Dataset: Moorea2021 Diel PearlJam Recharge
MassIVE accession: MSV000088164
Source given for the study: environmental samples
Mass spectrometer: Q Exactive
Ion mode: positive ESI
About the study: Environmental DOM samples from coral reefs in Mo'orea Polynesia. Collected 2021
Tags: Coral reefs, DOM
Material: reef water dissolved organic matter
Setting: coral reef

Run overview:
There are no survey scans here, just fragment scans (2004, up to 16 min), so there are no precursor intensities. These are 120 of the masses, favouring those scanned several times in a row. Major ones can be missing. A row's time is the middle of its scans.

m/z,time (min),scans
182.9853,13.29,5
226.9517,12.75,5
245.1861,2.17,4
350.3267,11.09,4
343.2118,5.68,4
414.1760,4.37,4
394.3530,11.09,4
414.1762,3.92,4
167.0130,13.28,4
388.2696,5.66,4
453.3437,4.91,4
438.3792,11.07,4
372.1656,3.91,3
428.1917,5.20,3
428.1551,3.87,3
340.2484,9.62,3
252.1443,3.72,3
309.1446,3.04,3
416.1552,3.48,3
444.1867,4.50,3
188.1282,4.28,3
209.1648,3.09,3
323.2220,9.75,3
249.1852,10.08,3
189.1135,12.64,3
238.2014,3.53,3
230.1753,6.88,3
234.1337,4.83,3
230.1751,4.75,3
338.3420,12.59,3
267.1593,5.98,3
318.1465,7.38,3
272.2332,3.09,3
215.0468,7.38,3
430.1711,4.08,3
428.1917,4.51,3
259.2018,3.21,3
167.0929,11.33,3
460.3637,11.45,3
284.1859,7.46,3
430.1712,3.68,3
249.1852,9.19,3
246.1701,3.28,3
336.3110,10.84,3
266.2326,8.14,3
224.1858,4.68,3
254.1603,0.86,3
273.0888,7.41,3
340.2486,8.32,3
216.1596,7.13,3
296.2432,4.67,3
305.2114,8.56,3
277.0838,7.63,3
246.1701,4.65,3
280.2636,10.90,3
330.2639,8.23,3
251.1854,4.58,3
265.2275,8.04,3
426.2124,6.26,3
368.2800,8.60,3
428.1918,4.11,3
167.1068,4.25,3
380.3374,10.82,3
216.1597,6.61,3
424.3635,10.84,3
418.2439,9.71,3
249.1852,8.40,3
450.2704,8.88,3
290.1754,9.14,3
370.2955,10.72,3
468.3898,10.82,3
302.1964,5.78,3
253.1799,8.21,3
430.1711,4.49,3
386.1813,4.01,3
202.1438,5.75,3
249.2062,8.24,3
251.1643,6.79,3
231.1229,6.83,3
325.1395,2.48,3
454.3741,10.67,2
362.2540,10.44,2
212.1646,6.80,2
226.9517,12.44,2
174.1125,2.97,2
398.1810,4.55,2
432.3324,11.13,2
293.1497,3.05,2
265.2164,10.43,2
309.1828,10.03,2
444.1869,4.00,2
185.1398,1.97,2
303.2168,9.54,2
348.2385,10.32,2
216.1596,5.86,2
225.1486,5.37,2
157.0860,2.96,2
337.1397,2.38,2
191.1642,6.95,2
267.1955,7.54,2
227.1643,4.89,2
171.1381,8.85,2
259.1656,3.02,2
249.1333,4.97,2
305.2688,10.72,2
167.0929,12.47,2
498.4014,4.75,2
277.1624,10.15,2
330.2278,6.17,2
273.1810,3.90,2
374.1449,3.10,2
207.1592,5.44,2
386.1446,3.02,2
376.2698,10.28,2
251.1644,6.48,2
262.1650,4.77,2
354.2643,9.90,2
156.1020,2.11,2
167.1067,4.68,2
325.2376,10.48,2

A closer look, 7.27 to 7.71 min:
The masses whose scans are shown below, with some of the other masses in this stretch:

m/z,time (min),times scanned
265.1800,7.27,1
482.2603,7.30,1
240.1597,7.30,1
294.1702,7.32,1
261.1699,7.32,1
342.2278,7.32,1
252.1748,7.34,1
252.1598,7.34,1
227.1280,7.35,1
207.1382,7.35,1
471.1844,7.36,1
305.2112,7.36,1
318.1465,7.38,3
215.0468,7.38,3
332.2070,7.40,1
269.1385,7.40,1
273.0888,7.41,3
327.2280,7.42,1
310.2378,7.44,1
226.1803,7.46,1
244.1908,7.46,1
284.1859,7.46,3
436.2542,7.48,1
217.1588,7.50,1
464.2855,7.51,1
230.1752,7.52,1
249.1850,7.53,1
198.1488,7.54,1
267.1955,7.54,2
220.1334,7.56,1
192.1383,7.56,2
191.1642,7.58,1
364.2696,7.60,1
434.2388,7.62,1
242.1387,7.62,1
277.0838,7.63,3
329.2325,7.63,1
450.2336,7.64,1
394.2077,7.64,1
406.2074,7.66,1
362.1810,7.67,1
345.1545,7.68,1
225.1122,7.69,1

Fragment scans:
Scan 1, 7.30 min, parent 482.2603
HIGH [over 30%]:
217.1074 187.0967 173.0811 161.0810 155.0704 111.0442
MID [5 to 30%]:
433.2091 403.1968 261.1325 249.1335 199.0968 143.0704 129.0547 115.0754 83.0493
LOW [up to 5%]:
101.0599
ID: Ion C21H40NO11+, likely [M+NH4]+ of C21H36O11; structure open. (p = 0.94).
Assigned peaks:
  403.1968 = C19H31O9+
  249.1335 = C11H21O6+
  217.1074 = C10H17O5+
  199.0968 = C10H15O4+
  187.0967 = C9H15O4+
  173.0811 = C8H13O4+
  161.0810 = C7H13O4+
  155.0704 = C8H11O3+
  143.0704 = C7H11O3+
  129.0547 = C6H9O3+
  115.0754 = C6H11O2+
  111.0442 = C6H7O2+
  101.0599 = C5H9O2+
  83.0493 = C5H7O+

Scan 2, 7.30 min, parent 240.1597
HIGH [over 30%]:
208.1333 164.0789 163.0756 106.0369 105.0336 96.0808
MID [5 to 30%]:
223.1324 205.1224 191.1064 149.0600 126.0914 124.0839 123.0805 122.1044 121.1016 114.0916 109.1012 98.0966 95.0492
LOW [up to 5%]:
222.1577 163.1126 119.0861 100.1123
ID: Composition C13H22NO3+; not identified further. (p = 0.99).
Assigned peaks:
  223.1324 = C13H19O3+ (loss of NH3)
  208.1333 = C12H18NO2+ (loss of CH4O)
  205.1224 = C13H17O2+ (loss of H2O + NH3)
  191.1064 = C12H15O2+
  163.1126 = C11H15O+ (loss of C2H7NO2)
  163.0756 = C10H11O2+
  126.0914 = C7H12NO+ (loss of C6H10O2)
  123.0805 = C8H11O+ (loss of C5H11NO2)
  121.1016 = C9H13+ (loss of C4H9NO3)
  119.0861 = C9H11+ (loss of C4H11NO3)
  114.0916 = C6H12NO+ (loss of C7H10O2)
  109.1012 = C8H13+ (loss of C5H9NO3)
  105.0336 = C7H5O+
  100.1123 = C6H14N+ (loss of C7H8O3)
  98.0966 = C6H12N+ (loss of C7H10O3)
  96.0808 = C6H10N+ (loss of C7H12O3)
  95.0492 = C6H7O+ (loss of C7H15NO2)

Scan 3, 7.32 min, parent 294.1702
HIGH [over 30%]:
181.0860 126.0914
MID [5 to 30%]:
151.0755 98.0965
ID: Composition C16H24NO4+; not identified further. (p = 1.00).
Assigned peaks:
  181.0860 = C10H13O3+ (loss of C6H11NO)
  151.0755 = C9H11O2+ (loss of C7H13NO2)
  126.0914 = C7H12NO+ (loss of C9H12O3)
  98.0965 = C6H12N+ (loss of C10H12O4)

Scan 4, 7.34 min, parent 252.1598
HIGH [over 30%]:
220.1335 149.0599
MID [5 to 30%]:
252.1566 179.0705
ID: Ion C14H22NO3+, likely [M+H]+ of C14H21NO3; structure open. (p = 1.00).
Assigned peaks:
  220.1335 = C13H18NO2+ (loss of CH4O)
  179.0705 = C10H11O3+ (loss of C4H11N)
  149.0599 = C9H9O2+ (loss of C5H13NO)
Possible structures for C14H21NO3 [M+H]+ (probability):
  CCN(CC)C(=O)c1cccc(C(OC)OC)c1 (in silico), p=14%
  N,N-diethyl-4-methoxy-3-(methoxymethyl)benzamide, CCN(CC)C(=O)c1ccc(OC)c(COC)c1, p=4%
  not listed, p=82%

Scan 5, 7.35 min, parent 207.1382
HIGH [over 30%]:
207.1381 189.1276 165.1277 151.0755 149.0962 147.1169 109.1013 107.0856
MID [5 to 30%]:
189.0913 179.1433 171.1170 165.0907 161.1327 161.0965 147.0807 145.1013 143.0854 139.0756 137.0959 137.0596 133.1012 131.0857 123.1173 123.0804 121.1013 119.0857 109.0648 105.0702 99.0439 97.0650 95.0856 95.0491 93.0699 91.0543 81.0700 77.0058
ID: Composition C13H19O2+; not identified further. (p = 1.00).
Assigned peaks:
  207.1381 = precursor
  189.1276 = C13H17O+ (loss of H2O)
  179.1433 = C12H19O+ (loss of CO)
  171.1170 = C13H15+ (loss of 2 H2O)
  165.1277 = C11H17O+ (loss of C2H2O)
  165.0907 = C10H13O2+ (loss of C3H6)
  161.1327 = C12H17+ (loss of CH2O2)
  161.0965 = C11H13O+ (loss of C2H6O)
  151.0755 = C9H11O2+ (loss of C4H8)
  149.0962 = C10H13O+ (loss of C3H6O)
  147.1169 = C11H15+ (loss of C2H4O2)
  147.0807 = C10H11O+ (loss of C3H8O)
  145.1013 = C11H13+ (loss of C2H6O2)
  143.0854 = C11H11+
  139.0756 = C8H11O2+ (loss of C5H8)
  137.0959 = C9H13O+ (loss of C4H6O)
  137.0596 = C8H9O2+ (loss of C5H10)
  133.1012 = C10H13+ (loss of C3H6O2)
  131.0857 = C10H11+ (loss of C3H8O2)
  123.1173 = C9H15+ (loss of C4H4O2)
  123.0804 = C8H11O+ (loss of C5H8O)
  121.1013 = C9H13+ (loss of C4H6O2)
  119.0857 = C9H11+ (loss of C4H8O2)
  109.1013 = C8H13+ (loss of C5H6O2)
  109.0648 = C7H9O+ (loss of C6H10O)
  107.0856 = C8H11+ (loss of C5H8O2)
  105.0702 = C8H9+ (loss of C5H10O2)
  99.0439 = C5H7O2+ (loss of C8H12)
  97.0650 = C6H9O+ (loss of C7H10O)
  95.0856 = C7H11+ (loss of C6H8O2)
  95.0491 = C6H7O+ (loss of C7H12O)
  93.0699 = C7H9+ (loss of C6H10O2)
  91.0543 = C7H7+ (loss of C6H12O2)
  81.0700 = C6H9+ (loss of C7H10O2)

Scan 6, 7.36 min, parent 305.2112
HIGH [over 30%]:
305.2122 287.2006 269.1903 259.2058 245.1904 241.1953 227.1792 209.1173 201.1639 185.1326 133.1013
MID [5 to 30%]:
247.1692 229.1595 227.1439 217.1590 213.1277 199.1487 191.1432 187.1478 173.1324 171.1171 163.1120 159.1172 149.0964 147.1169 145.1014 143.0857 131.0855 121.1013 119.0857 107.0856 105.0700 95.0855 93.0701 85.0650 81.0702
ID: Ion C19H29O3+, likely [M+H]+ of C19H28O3; structure open. (p = 0.77).
Assigned peaks:
  305.2122 = precursor
  287.2006 = C19H27O2+ (loss of H2O)
  269.1903 = C19H25O+ (loss of 2 H2O)
  259.2058 = C18H27O+ (loss of CH2O2)
  247.1692 = C16H23O2+ (loss of C3H6O)
  245.1904 = C17H25O+ (loss of C2H4O2)
  241.1953 = C18H25+ (loss of CH2O2 + H2O)
  229.1595 = C16H21O+ (loss of C3H8O2)
  227.1792 = C17H23+ (loss of C2H6O3)
  227.1439 = C16H19O+
  217.1590 = C15H21O+ (loss of C4H8O2)
  209.1173 = C12H17O3+ (loss of C7H12)
  201.1639 = C15H21+ (loss of C4H8O3)
  199.1487 = C15H19+ (loss of C4H10O3)
  191.1432 = C13H19O+ (loss of C6H10O2)
  187.1478 = C14H19+ (loss of C5H10O3)
  185.1326 = C14H17+ (loss of C5H12O3)
  173.1324 = C13H17+ (loss of C6H12O3)
  171.1171 = C13H15+ (loss of C6H14O3)
  163.1120 = C11H15O+ (loss of C8H14O2)
  159.1172 = C12H15+ (loss of C7H14O3)
  149.0964 = C10H13O+ (loss of C9H16O2)
  147.1169 = C11H15+ (loss of C8H14O3)
  145.1014 = C11H13+ (loss of C8H16O3)
  143.0857 = C11H11+ (loss of C8H18O3)
  133.1013 = C10H13+ (loss of C9H16O3)
  131.0855 = C10H11+ (loss of C9H18O3)
  121.1013 = C9H13+ (loss of C10H16O3)
  119.0857 = C9H11+ (loss of C10H18O3)
  107.0856 = C8H11+ (loss of C11H18O3)
  105.0700 = C8H9+
  95.0855 = C7H11+
  93.0701 = C7H9+
  85.0650 = C5H9O+
  81.0702 = C6H9+

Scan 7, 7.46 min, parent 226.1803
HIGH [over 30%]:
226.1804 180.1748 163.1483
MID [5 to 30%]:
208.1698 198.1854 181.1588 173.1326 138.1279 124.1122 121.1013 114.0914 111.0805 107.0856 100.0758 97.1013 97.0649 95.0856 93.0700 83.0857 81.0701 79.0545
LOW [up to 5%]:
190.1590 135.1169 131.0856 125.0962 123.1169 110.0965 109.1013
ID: Level 3: related to the [M+H-H2O]+ ion of Brassylic acid, O=C(O)CCCCCCCCCCCC(=O)O, with +HN -O (-0.9840 Da). 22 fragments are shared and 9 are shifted. That gives C13H24NO2+. Most simply O replaced by NH (such as acid to amide), position undetermined. Treat the relationship as a lead only.
Assigned peaks:
  226.1804 = precursor
  208.1698 = C13H22NO+ (loss of H2O)
  190.1590 = C13H20N+ (loss of 2 H2O)
  181.1588 = C12H21O+ (loss of CH3NO)
  180.1748 = C12H22N+ (loss of CH2O2)
  173.1326 = C13H17+ (loss of 2 H2O + NH3)
  163.1483 = C12H19+ (loss of CH5NO2)
  138.1279 = C9H16N+ (loss of C4H8O2)
  135.1169 = C10H15+ (loss of C3H9NO2)
  131.0856 = C10H11+
  125.0962 = C8H13O+ (loss of C5H11NO)
  124.1122 = C8H14N+ (loss of C5H10O2)
  123.1169 = C9H15+ (loss of C4H9NO2)
  121.1013 = C9H13+ (loss of C4H11NO2)
  114.0914 = C6H12NO+ (loss of C7H12O)
  111.0805 = C7H11O+ (loss of C6H13NO)
  110.0965 = C7H12N+ (loss of C6H12O2)
  109.1013 = C8H13+ (loss of C5H11NO2)
  107.0856 = C8H11+ (loss of C5H13NO2)
  100.0758 = C5H10NO+ (loss of C8H14O)
  97.1013 = C7H13+ (loss of C6H11NO2)
  97.0649 = C6H9O+ (loss of C7H15NO)
  95.0856 = C7H11+ (loss of C6H13NO2)
  93.0700 = C7H9+ (loss of C6H15NO2)
  83.0857 = C6H11+ (loss of C7H13NO2)
  81.0701 = C6H9+ (loss of C7H15NO2)
  79.0545 = C6H7+ (loss of C7H17NO2)

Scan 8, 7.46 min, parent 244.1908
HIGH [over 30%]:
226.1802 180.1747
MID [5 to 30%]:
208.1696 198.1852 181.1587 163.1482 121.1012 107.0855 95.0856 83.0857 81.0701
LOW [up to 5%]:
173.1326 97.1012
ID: Ion C13H26NO3+, likely [M+H]+ of C13H25NO3; structure open. (p = 0.99).
Assigned peaks:
  226.1802 = C13H24NO2+ (loss of H2O)
  208.1696 = C13H22NO+ (loss of 2 H2O)
  198.1852 = C12H24NO+ (loss of CH2O2)
  181.1587 = C12H21O+ (loss of CH5NO2)
  180.1747 = C12H22N+ (loss of CH2O2 + H2O)
  173.1326 = C13H17+
  163.1482 = C12H19+
  121.1012 = C9H13+
  107.0855 = C8H11+
  97.1012 = C7H13+ (loss of C6H13NO3)
  95.0856 = C7H11+ (loss of C6H15NO3)
  83.0857 = C6H11+ (loss of C7H15NO3)
  81.0701 = C6H9+ (loss of C7H17NO3)
Possible structures for C13H25NO3 [M+H]+ (probability):
  13-amino-13-oxotridecanoic acid, NC(=O)CCCCCCCCCCCC(=O)O (in silico), p=21%
  not listed, p=79%

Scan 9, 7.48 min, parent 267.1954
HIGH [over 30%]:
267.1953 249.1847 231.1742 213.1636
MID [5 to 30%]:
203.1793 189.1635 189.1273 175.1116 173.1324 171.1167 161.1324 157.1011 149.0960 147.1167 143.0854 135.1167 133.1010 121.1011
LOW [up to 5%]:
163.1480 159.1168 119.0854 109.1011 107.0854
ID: Ion C16H27O3+, likely [M+H]+ of C16H26O3; structure open. (p = 0.95).
Assigned peaks:
  267.1953 = precursor
  249.1847 = C16H25O2+ (loss of H2O)
  231.1742 = C16H23O+ (loss of 2 H2O)
  213.1636 = C16H21+ (loss of 3 H2O)
  203.1793 = C15H23+ (loss of CH2O2 + H2O)
  189.1635 = C14H21+ (loss of C2H6O3)
  189.1273 = C13H17O+
  173.1324 = C13H17+
  171.1167 = C13H15+
  163.1480 = C12H19+ (loss of C4H8O3)
  161.1324 = C12H17+ (loss of C4H10O3)
  149.0960 = C10H13O+ (loss of C6H14O2)
  147.1167 = C11H15+ (loss of C5H12O3)
  143.0854 = C11H11+
  135.1167 = C10H15+ (loss of C6H12O3)
  133.1010 = C10H13+ (loss of C6H14O3)
  121.1011 = C9H13+ (loss of C7H14O3)
  119.0854 = C9H11+ (loss of C7H16O3)
  109.1011 = C8H13+ (loss of C8H14O3)
  107.0854 = C8H11+ (loss of C8H16O3)

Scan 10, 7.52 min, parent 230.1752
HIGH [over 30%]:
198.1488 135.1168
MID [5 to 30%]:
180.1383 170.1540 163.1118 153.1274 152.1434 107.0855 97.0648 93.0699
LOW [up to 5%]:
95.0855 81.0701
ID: Ion C12H24NO3+, likely [M+H]+ of C12H23NO3; structure open. (p = 1.00).
Assigned peaks:
  198.1488 = C11H20NO2+ (loss of CH4O)
  180.1383 = C11H18NO+
  170.1540 = C10H20NO+ (loss of C2H4O2)
  163.1118 = C11H15O+
  153.1274 = C10H17O+ (loss of C2H7NO2)
  152.1434 = C10H18N+ (loss of C2H6O3)
  135.1168 = C10H15+
  107.0855 = C8H11+
  97.0648 = C6H9O+ (loss of C6H15NO2)
  95.0855 = C7H11+ (loss of C5H13NO3)
  93.0699 = C7H9+
  81.0701 = C6H9+ (loss of C6H15NO3)

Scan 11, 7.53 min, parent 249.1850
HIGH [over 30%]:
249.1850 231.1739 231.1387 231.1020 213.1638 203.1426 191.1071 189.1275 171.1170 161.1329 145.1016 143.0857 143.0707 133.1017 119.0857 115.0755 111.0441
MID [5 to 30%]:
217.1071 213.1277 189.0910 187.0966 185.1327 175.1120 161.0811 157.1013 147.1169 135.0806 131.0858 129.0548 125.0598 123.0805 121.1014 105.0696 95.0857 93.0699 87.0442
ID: Appears at about the same time as scan 9, and together they fit one molecule, C16H26O3, as [M+H]+ there and [M+H-H2O]+ here. The ion is then C16H25O2+.
Assigned peaks:
  249.1850 = precursor
  231.1739 = C16H23O+ (loss of H2O)
  213.1638 = C16H21+ (loss of 2 H2O)
  203.1426 = C14H19O+ (loss of C2H6O)
  191.1071 = C12H15O2+ (loss of C4H10)
  189.1275 = C13H17O+ (loss of C3H8O)
  185.1327 = C14H17+
  175.1120 = C12H15O+ (loss of C4H10O)
  171.1170 = C13H15+
  161.1329 = C12H17+ (loss of C4H8O2)
  147.1169 = C11H15+ (loss of C5H10O2)
  145.1016 = C11H13+ (loss of C5H12O2)
  135.0806 = C9H11O+ (loss of C7H14O)
  133.1017 = C10H13+ (loss of C6H12O2)
  131.0858 = C10H11+ (loss of C6H14O2)
  125.0598 = C7H9O2+ (loss of C9H16)
  123.0805 = C8H11O+ (loss of C8H14O)
  121.1014 = C9H13+ (loss of C7H12O2)
  119.0857 = C9H11+ (loss of C7H14O2)
  115.0755 = C6H11O2+ (loss of C10H14)
  111.0441 = C6H7O2+ (loss of C10H18)
  105.0696 = C8H9+ (loss of C8H16O2)
  95.0857 = C7H11+ (loss of C9H14O2)
  93.0699 = C7H9+ (loss of C9H16O2)
  87.0442 = C4H7O2+ (loss of C12H18)

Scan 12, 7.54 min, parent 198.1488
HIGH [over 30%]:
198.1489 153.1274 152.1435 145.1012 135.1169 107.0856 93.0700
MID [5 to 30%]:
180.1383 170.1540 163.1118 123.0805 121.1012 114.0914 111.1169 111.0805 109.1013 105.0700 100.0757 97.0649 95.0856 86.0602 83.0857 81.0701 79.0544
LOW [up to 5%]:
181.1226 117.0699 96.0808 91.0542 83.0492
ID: Composition C11H20NO2+; not identified further. (p = 1.00).
Assigned peaks:
  198.1489 = precursor
  181.1226 = C11H17O2+ (loss of NH3)
  180.1383 = C11H18NO+ (loss of H2O)
  170.1540 = C10H20NO+ (loss of CO)
  163.1118 = C11H15O+ (loss of H2O + NH3)
  153.1274 = C10H17O+ (loss of CH3NO)
  152.1435 = C10H18N+ (loss of CH2O2)
  145.1012 = C11H13+ (loss of 2 H2O + NH3)
  135.1169 = C10H15+ (loss of CH5NO2)
  123.0805 = C8H11O+ (loss of C3H9NO)
  121.1012 = C9H13+ (loss of C2H7NO2)
  117.0699 = C9H9+
  114.0914 = C6H12NO+ (loss of C5H8O)
  111.1169 = C8H15+ (loss of C3H5NO2)
  111.0805 = C7H11O+ (loss of C4H9NO)
  109.1013 = C8H13+ (loss of C3H7NO2)
  107.0856 = C8H11+ (loss of C3H9NO2)
  105.0700 = C8H9+
  100.0757 = C5H10NO+ (loss of C6H10O)
  97.0649 = C6H9O+ (loss of C5H11NO)
  96.0808 = C6H10N+ (loss of C5H10O2)
  95.0856 = C7H11+ (loss of C4H9NO2)
  93.0700 = C7H9+ (loss of C4H11NO2)
  91.0542 = C7H7+
  86.0602 = C4H8NO+ (loss of C7H12O)
  83.0857 = C6H11+ (loss of C5H9NO2)
  83.0492 = C5H7O+ (loss of C6H13NO)
  81.0701 = C6H9+ (loss of C5H11NO2)
  79.0544 = C6H7+ (loss of C5H13NO2)

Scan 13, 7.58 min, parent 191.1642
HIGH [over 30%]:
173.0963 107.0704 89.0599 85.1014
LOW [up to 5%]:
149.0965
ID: Ion C10H23O3+, likely [M+H]+ of C10H22O3; structure open. (p = 0.99).
Assigned peaks:
  107.0704 = C4H11O3+ (loss of C6H12)
  89.0599 = C4H9O2+ (loss of C6H14O)
  85.1014 = C6H13+ (loss of C4H10O3)
Possible structures for C10H22O3 [M+H]+ (probability):
  2-[2-(Hexyloxy)ethoxy]ethanol, CCCCCCOCCOCCO, p=29%
  2-[2-(3-methylpentoxy)ethoxy]ethanol, CCC(C)CCOCCOCCO, p=4%
  not listed, p=67%

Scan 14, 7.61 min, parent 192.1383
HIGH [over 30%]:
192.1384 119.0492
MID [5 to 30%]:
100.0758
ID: C12H17NO, seen as [M+H]+; assigned to DEET, CCN(CC)C(=O)c1cccc(C)c1. (p = 0.94). Likely class: Benzene and substituted derivatives.
Assigned peaks:
  192.1384 = precursor
  119.0492 = C8H7O+ from *C(=O)c1cccc(C)c1
  100.0758 = C5H10NO+ from *C(=O)N(CC)CC
Possible structures for C12H17NO [M+H]+ (probability):
  DEET, CCN(CC)C(=O)c1cccc(C)c1, p=94%
  not listed, p=6%

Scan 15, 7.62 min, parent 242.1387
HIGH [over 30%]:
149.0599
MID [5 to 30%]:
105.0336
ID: Composition C12H20NO4+; not identified further. (p = 1.00).
Assigned peaks:
  149.0599 = C9H9O2+
  105.0336 = C7H5O+

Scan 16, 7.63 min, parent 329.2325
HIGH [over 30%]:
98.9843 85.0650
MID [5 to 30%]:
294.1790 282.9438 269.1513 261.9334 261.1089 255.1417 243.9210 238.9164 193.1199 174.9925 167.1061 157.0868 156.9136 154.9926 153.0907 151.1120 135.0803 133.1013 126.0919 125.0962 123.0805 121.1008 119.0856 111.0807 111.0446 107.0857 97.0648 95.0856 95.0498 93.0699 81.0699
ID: Ion formula probably C18H33O5+. (p = 0.81).
Assigned peaks:
  167.1061 = C10H15O2+ (loss of C8H18O3)
  157.0868 = C8H13O3+ (loss of C10H20O2)
  153.0907 = C9H13O2+ (loss of C9H20O3)
  151.1120 = C10H15O+ (loss of C8H18O4)
  135.0803 = C9H11O+
  133.1013 = C10H13+
  125.0962 = C8H13O+
  123.0805 = C8H11O+
  121.1008 = C9H13+
  119.0856 = C9H11+
  111.0807 = C7H11O+
  111.0446 = C6H7O2+
  107.0857 = C8H11+
  97.0648 = C6H9O+
  95.0856 = C7H11+
  95.0498 = C6H7O+
  93.0699 = C7H9+
  85.0650 = C5H9O+
  81.0699 = C6H9+

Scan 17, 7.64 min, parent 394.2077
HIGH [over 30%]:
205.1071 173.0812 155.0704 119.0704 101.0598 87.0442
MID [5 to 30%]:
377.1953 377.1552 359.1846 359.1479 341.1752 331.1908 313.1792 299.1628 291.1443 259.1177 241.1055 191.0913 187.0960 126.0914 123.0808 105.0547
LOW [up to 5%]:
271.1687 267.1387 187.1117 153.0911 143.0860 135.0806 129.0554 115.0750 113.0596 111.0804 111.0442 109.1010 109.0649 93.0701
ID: Ion C17H32NO9+, likely [M+NH4]+ of C17H28O9; structure open. (p = 0.98).
Assigned peaks:
  291.1443 = C13H23O7+ (loss of C4H9NO2)
  259.1177 = C12H19O6+ (loss of C5H13NO3)
  205.1071 = C9H17O5+ (loss of C8H15NO4)
  191.0913 = C8H15O5+
  187.1117 = C13H15O+
  187.0960 = C9H15O4+
  173.0812 = C8H13O4+
  155.0704 = C8H11O3+
  153.0911 = C9H13O2+
  143.0860 = C11H11+
  135.0806 = C9H11O+
  129.0554 = C6H9O3+
  123.0808 = C8H11O+
  119.0704 = C5H11O3+
  115.0750 = C6H11O2+
  113.0596 = C6H9O2+
  111.0804 = C7H11O+
  111.0442 = C6H7O2+
  109.1010 = C8H13+
  109.0649 = C7H9O+
  105.0547 = C4H9O3+
  101.0598 = C5H9O2+
  93.0701 = C7H9+
  87.0442 = C4H7O2+

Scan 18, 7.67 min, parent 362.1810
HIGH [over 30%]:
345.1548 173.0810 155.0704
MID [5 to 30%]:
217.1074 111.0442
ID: Tentatively 1,4,11,14-tetraoxacycloicosane-5,10,15,20-tetrone, O=C1CCCCC(=O)OCCOC(=O)CCCCC(=O)OCCO1 (C16H24O8, [M+NH4]+). (p = 0.54).
Assigned peaks:
  345.1548 = C16H25O8+ (loss of NH3)
  217.1074 = C10H17O5+ (loss of C6H11NO3)
  173.0810 = C8H13O4+ (loss of C8H15NO4)
  155.0704 = C8H11O3+
  111.0442 = C6H7O2+
Possible structures for C16H24O8 [M+NH4]+ (probability):
  1,4,11,14-tetraoxacycloicosane-5,10,15,20-tetrone, O=C1CCCCC(=O)OCCOC(=O)CCCCC(=O)OCCO1, p=54%
  1,6,11,16-tetraoxacycloicosane-2,5,12,15-tetrone, O=C1CCC(=O)OCCCCOC(=O)CCC(=O)OCCCCO1, p=3%
  not listed, p=43%

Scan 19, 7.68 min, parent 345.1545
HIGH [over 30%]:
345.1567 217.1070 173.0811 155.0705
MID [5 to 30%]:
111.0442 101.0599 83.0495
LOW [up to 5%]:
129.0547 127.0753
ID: Comes out with scan 18, and the two masses fit one molecule, C16H24O8, as [M+NH4]+ there and [M+H]+ here. That would make the ion C16H25O8+.
Assigned peaks:
  345.1567 = precursor
  217.1070 = C10H17O5+ (loss of C6H8O3)
  173.0811 = C8H13O4+ (loss of C8H12O4)
  155.0705 = C8H11O3+ (loss of C8H14O5)
  129.0547 = C6H9O3+
  127.0753 = C7H11O2+
  111.0442 = C6H7O2+
  101.0599 = C5H9O2+
  83.0495 = C5H7O+

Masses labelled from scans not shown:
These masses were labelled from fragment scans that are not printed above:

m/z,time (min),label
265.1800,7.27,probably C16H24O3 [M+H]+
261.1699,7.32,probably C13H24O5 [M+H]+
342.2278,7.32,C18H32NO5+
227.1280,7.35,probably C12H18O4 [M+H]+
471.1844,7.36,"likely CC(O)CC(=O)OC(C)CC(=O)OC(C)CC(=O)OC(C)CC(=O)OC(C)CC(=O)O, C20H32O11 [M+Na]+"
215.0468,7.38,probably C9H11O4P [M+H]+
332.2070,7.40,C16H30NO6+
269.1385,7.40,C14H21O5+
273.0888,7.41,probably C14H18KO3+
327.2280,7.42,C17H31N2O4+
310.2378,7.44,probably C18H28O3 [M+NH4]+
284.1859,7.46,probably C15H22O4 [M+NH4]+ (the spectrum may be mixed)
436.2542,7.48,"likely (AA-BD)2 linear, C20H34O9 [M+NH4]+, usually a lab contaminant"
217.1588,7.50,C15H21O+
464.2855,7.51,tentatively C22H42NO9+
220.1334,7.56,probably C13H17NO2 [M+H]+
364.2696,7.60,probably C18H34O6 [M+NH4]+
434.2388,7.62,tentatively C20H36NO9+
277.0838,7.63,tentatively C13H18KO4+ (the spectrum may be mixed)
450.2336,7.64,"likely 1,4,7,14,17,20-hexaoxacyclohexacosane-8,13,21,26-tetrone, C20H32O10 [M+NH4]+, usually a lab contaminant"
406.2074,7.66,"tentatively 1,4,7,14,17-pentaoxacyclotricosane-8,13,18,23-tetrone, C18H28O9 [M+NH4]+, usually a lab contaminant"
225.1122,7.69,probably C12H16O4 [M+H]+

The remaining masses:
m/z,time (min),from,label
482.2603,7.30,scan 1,probably C21H36O11 [M+NH4]+
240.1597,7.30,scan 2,C13H22NO3+
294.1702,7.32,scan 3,C16H24NO4+
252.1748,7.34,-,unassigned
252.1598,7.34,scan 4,probably C14H21NO3 [M+H]+
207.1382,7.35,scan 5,C13H19O2+
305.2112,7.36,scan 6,probably C19H28O3 [M+H]+
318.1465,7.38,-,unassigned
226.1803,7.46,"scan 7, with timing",probably [M+H-H2O]+ of the molecule that gives 244.1908 (C13H25NO3)
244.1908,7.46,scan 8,probably C13H25NO3 [M+H]+
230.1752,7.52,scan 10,probably C12H23NO3 [M+H]+
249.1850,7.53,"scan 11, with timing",probably [M+H-H2O]+ of the molecule that gives 267.1955 (C16H26O3)
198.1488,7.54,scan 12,C11H20NO2+
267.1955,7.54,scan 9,probably C16H26O3 [M+H]+
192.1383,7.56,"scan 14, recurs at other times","DEET, C12H17NO [M+H]+ (perhaps background, or a peak's tail)"
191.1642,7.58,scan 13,probably C10H22O3 [M+H]+
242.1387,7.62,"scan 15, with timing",probably [M+NH4]+ of the molecule that gives 225.1122 (C12H16O4)
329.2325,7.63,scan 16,tentatively C18H33O5+
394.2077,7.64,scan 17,probably C17H28O9 [M+NH4]+
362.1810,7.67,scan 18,"tentatively 1,4,11,14-tetraoxacycloicosane-5,10,15,20-tetrone, C16H24O8 [M+NH4]+, usually a lab contaminant"
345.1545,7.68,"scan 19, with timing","probably [M+H]+ of the molecule that gives 362.1810 (C16H24O8), usually a lab contaminant"

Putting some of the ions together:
- At 7.46 min, 2 masses probably come from one molecule, C13H25NO3: 244.1908 [M+H]+ and 226.1803 [M+H-H2O]+.
- At 7.54 min, 2 masses probably come from one molecule, C16H26O3: 267.1955 [M+H]+ and 249.1850 [M+H-H2O]+.
- At 7.67 min, 2 masses probably come from one molecule, tentatively 1,4,11,14-tetraoxacycloicosane-5,10,15,20-tetrone (C16H24O8), usually a lab contaminant: 362.1810 [M+NH4]+ and 345.1545 [M+H]+.
- At 7.69 min, 2 masses probably come from one molecule, C12H16O4: 225.1122 [M+H]+ and 242.1387 [M+NH4]+.